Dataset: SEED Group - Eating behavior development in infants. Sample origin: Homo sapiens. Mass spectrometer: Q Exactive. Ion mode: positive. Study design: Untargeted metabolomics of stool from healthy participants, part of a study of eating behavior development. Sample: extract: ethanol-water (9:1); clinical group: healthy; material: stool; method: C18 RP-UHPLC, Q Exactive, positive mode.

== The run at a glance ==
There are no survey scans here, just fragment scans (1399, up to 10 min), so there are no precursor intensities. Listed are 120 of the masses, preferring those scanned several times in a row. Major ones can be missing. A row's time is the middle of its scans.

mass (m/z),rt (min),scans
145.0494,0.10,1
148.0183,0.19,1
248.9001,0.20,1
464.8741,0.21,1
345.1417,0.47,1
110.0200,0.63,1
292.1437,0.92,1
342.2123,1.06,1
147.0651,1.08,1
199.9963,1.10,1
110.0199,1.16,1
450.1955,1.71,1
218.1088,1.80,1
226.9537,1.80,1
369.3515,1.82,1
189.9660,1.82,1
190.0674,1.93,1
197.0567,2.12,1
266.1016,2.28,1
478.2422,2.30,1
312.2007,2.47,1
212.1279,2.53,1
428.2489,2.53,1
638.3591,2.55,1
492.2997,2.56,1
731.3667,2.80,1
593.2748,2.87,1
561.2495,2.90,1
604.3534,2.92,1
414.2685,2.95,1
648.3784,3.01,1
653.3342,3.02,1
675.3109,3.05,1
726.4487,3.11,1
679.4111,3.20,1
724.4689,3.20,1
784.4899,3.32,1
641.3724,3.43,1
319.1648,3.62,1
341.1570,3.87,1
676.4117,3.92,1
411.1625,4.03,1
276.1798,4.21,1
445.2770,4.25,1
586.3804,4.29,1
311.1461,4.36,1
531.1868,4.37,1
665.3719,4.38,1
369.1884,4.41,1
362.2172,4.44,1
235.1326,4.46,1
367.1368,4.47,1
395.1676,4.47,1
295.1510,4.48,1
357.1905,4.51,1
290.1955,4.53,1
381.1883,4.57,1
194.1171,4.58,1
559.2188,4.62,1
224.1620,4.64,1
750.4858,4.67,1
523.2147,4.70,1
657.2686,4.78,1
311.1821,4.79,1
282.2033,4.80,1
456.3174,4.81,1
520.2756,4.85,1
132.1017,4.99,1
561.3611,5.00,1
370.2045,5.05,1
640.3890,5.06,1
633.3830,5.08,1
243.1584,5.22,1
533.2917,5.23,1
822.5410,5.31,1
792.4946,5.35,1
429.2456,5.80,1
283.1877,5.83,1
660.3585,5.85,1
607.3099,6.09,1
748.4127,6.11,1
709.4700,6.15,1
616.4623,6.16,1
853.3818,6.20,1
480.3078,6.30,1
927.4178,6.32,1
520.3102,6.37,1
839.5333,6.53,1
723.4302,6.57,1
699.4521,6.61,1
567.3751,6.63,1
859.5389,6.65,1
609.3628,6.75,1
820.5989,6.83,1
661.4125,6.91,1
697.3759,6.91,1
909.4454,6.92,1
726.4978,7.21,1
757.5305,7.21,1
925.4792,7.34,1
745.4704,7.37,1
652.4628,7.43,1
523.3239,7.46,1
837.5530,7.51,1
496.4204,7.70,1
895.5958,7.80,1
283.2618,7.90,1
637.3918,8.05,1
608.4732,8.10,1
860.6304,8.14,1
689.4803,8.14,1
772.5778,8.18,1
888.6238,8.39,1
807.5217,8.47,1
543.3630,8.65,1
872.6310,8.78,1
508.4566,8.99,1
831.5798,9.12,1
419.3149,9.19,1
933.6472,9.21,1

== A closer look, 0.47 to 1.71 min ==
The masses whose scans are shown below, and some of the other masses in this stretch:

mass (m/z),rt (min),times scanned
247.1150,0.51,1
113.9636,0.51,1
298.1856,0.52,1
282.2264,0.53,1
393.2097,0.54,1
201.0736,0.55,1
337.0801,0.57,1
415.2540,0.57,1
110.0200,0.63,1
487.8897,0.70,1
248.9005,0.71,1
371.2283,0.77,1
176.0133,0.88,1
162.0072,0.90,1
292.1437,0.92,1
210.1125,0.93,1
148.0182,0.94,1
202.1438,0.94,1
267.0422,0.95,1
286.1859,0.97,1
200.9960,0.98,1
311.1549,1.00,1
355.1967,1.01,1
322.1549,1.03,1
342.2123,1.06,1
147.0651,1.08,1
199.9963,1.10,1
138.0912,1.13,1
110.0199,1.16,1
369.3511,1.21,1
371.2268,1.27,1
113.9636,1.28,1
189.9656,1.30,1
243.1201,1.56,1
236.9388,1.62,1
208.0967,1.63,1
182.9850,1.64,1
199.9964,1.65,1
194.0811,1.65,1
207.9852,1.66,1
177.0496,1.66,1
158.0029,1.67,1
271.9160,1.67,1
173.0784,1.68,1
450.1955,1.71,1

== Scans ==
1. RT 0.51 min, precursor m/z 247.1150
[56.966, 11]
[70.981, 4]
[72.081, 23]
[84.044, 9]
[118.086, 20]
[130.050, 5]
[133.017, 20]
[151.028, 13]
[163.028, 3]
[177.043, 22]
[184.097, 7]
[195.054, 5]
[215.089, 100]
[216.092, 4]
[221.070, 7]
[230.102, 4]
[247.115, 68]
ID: Ion formula probably C9H20NaO6+.

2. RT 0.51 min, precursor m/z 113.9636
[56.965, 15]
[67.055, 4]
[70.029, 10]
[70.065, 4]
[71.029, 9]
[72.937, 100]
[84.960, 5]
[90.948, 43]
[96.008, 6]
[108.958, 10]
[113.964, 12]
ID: Reads as iron adduct ion (FeC2H4NO+).

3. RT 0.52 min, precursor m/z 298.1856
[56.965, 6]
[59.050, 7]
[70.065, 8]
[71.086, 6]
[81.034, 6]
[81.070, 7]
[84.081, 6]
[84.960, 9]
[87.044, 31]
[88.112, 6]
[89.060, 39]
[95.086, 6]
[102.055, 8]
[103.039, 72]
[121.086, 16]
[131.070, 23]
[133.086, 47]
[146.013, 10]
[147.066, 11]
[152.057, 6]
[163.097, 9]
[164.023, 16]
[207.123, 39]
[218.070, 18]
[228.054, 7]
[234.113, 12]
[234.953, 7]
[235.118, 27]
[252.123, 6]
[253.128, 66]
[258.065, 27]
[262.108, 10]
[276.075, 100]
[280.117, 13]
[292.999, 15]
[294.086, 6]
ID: C12H28NO7+; most likely C12H24O7 as [M+NH4]+. No structure assigned. This scan alone may not settle the call.
Assigned peaks: 59.050: C3H7O+; 71.086: C5H11+; 81.034: C5H5O+; 81.070: C6H9+; 87.044: C4H7O2+; 89.060: C4H9O2+; 95.086: C7H11+; 103.039: C4H7O3+; 121.086: C5H13O3+; 131.070: C6H11O3+; 147.066: C6H11O4+; 163.097: C7H15O4+; 207.123: C9H19O5+; 235.118: C10H19O6+; 253.128: C10H21O7+
Candidates for C12H24O7 [M+NH4]+, with the chance of each: CCOC(=O)COCCOCCOCCOCCO (21%); not listed (79%)

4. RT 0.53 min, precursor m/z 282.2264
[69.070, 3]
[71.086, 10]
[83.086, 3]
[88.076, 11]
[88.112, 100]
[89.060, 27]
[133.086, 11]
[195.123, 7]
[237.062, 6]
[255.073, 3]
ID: Low-mass fragments fit 88.112 C5H14N+, 71.086 C5H11+. No formula scored well. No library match.

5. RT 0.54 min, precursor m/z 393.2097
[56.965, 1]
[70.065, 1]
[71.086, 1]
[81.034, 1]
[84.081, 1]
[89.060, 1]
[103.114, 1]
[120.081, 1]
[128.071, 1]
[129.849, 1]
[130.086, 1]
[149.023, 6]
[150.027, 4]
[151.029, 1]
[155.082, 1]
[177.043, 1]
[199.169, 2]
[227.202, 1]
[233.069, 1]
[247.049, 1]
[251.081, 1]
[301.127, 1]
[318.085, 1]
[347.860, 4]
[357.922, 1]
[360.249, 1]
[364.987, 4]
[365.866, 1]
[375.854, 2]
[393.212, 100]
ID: Low-mass fragments fit 130.086 C6H12NO2+, 128.071 C6H10NO2+, 120.081 C8H10N+, 89.060 C4H9O2+, 84.081 C5H10N+, 81.034 C5H5O+, 71.086 C5H11+, 70.065 C4H8N+. No formula scored well. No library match.

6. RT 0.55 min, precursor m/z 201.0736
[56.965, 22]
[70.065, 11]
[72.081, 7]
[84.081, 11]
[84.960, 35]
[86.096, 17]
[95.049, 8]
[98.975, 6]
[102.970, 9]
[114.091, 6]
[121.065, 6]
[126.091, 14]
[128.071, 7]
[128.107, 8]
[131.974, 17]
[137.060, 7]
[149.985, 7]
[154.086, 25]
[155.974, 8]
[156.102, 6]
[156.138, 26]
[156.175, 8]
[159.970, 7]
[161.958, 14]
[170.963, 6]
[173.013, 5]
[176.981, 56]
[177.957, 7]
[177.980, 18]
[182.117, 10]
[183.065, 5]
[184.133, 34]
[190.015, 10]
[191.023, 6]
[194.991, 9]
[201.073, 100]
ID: Low-mass fragments fit 128.071 C6H10NO2+, 70.065 C4H8N+. No formula scored well. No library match.

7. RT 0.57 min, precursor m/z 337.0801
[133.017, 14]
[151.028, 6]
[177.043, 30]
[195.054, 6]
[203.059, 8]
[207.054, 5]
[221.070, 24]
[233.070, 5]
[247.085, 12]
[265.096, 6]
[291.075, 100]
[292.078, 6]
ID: Likely metal adduct ion.

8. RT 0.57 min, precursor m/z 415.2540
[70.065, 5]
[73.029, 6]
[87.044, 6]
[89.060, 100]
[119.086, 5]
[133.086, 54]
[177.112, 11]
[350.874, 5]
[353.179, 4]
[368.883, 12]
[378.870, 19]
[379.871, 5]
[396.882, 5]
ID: Likely Nonaethylene glycol, OCCOCCOCCOCCOCCOCCOCCOCCOCCO or a close isomer (C18H38O10, [M+H]+). Likely class: Organooxygen compounds.
Assigned peaks: 73.029: C3H5O2+; 87.044: C4H7O2+; 89.060: C4H9O2+; 119.086: C9H11+; 353.179: C15H29O9+
Candidates for C18H38O10 [M+H]+, with the chance of each: Nonaethylene glycol, OCCOCCOCCOCCOCCOCCOCCOCCOCCO (42%); not listed (58%)

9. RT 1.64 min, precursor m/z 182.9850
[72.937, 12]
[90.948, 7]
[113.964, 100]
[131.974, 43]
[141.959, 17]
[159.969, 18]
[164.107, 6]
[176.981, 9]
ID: Likely inorganic or metal-containing ion.

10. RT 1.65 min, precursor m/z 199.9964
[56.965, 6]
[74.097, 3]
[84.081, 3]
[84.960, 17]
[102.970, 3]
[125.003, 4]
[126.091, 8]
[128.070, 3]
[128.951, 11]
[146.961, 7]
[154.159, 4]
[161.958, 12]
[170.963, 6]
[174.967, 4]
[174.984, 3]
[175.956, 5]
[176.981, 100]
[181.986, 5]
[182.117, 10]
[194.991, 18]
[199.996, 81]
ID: Likely inorganic or metal-containing ion.

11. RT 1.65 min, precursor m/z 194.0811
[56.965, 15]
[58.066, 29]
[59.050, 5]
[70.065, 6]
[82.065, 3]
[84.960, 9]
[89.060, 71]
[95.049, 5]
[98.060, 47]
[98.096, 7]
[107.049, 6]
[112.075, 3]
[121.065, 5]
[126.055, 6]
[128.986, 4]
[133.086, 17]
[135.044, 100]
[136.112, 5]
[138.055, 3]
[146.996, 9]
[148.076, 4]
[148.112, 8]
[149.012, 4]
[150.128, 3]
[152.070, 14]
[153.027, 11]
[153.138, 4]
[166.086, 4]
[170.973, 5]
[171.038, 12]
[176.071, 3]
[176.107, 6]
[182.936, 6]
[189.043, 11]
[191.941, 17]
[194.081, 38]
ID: The ion is C10H12NO3+. This scan alone may not settle the call.
Assigned peaks: 58.066: C3H8N+; 59.050: C3H7O+; 70.065: C4H8N+; 89.060: C4H9O2+; 95.049: C6H7O+; 98.060: C5H8NO+; 107.049: C7H7O+; 121.065: C8H9O+; 126.055: C6H8NO2+; 135.044: C8H7O2+; 152.070: C8H10NO2+; 166.086: C9H12NO2+; 194.081: precursor

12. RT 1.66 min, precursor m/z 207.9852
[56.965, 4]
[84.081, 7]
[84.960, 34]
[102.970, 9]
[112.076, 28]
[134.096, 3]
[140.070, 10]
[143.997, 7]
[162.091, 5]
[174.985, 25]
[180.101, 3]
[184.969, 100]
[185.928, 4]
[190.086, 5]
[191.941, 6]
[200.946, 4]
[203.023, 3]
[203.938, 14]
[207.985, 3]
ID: Reads as calcium adduct ion (CaC6H6N3OS+).

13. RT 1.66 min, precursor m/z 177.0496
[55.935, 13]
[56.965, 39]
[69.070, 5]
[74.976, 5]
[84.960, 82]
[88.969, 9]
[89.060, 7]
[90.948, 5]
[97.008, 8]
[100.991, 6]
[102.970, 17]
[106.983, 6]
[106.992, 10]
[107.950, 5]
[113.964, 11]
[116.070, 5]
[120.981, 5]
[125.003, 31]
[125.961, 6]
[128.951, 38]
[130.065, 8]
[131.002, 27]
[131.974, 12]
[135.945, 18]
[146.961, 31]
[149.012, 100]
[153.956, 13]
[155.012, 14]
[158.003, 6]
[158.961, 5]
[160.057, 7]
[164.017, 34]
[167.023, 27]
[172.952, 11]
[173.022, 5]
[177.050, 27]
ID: Low-mass fragments fit 130.065 C9H8N+. No formula scored well. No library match.

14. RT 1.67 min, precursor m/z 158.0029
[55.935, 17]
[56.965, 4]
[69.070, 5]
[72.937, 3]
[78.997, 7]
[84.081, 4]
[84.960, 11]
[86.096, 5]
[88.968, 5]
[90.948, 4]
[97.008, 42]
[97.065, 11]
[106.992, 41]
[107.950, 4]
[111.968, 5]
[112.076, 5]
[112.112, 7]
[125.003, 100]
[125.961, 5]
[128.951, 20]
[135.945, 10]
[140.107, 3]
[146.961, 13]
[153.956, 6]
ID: No formula scored well. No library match.

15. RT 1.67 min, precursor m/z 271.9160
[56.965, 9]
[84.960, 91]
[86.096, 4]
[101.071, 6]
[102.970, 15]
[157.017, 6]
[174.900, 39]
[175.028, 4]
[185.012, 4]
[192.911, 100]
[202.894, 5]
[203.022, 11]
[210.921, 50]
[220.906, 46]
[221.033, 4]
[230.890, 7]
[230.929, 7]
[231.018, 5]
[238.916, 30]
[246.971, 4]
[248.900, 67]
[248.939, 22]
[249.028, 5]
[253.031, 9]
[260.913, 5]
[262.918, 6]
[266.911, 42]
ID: Likely inorganic or metal-containing ion.

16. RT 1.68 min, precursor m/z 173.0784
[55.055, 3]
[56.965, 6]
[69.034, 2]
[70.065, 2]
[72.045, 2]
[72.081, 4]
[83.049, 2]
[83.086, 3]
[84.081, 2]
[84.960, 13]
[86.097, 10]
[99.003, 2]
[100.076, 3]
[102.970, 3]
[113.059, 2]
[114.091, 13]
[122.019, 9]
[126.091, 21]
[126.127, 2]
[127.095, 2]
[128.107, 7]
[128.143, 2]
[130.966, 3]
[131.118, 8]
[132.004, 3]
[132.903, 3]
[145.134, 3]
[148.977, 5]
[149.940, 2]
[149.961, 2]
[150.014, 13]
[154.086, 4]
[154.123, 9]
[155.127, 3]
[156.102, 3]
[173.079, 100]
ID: Low-mass fragments fit 100.076 C5H10NO+, 70.065 C4H8N+. No formula scored well. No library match.

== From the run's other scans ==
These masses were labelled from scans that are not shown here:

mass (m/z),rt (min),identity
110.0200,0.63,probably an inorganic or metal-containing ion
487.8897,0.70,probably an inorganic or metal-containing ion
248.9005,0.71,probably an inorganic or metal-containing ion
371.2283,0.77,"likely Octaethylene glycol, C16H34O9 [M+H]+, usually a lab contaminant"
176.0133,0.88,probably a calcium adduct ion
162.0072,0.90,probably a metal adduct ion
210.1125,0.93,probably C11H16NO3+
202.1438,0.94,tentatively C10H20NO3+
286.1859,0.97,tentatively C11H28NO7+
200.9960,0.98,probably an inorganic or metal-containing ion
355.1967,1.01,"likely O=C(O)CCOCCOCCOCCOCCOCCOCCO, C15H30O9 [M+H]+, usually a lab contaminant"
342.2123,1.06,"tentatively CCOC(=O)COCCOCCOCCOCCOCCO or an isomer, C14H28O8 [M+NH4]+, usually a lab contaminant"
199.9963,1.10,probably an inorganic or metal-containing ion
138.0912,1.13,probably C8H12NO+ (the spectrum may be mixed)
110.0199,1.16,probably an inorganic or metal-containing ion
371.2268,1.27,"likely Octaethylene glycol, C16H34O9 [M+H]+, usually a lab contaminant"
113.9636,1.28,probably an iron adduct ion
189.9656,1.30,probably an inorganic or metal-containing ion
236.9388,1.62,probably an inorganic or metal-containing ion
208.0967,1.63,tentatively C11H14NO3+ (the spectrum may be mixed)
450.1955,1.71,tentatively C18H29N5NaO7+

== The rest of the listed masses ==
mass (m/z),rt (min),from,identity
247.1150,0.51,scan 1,tentatively C9H20NaO6+
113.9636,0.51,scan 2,probably an iron adduct ion
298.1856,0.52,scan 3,probably C12H24O7 [M+NH4]+
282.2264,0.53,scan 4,unknown
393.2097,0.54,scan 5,unknown
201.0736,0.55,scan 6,unknown
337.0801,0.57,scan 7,probably a metal adduct ion
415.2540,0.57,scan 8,"likely Nonaethylene glycol or an isomer, C18H38O10 [M+H]+, usually a lab contaminant"
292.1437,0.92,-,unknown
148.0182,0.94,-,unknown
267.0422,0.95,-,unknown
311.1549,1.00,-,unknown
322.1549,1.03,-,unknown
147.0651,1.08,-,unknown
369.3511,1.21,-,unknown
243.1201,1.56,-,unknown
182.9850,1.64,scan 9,probably an inorganic or metal-containing ion
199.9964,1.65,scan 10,probably an inorganic or metal-containing ion
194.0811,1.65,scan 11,probably C10H12NO3+
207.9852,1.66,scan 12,probably a calcium adduct ion
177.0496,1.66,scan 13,unknown
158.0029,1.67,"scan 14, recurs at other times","unknown (perhaps background, or a peak's tail)"
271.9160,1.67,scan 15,probably an inorganic or metal-containing ion
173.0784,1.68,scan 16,unknown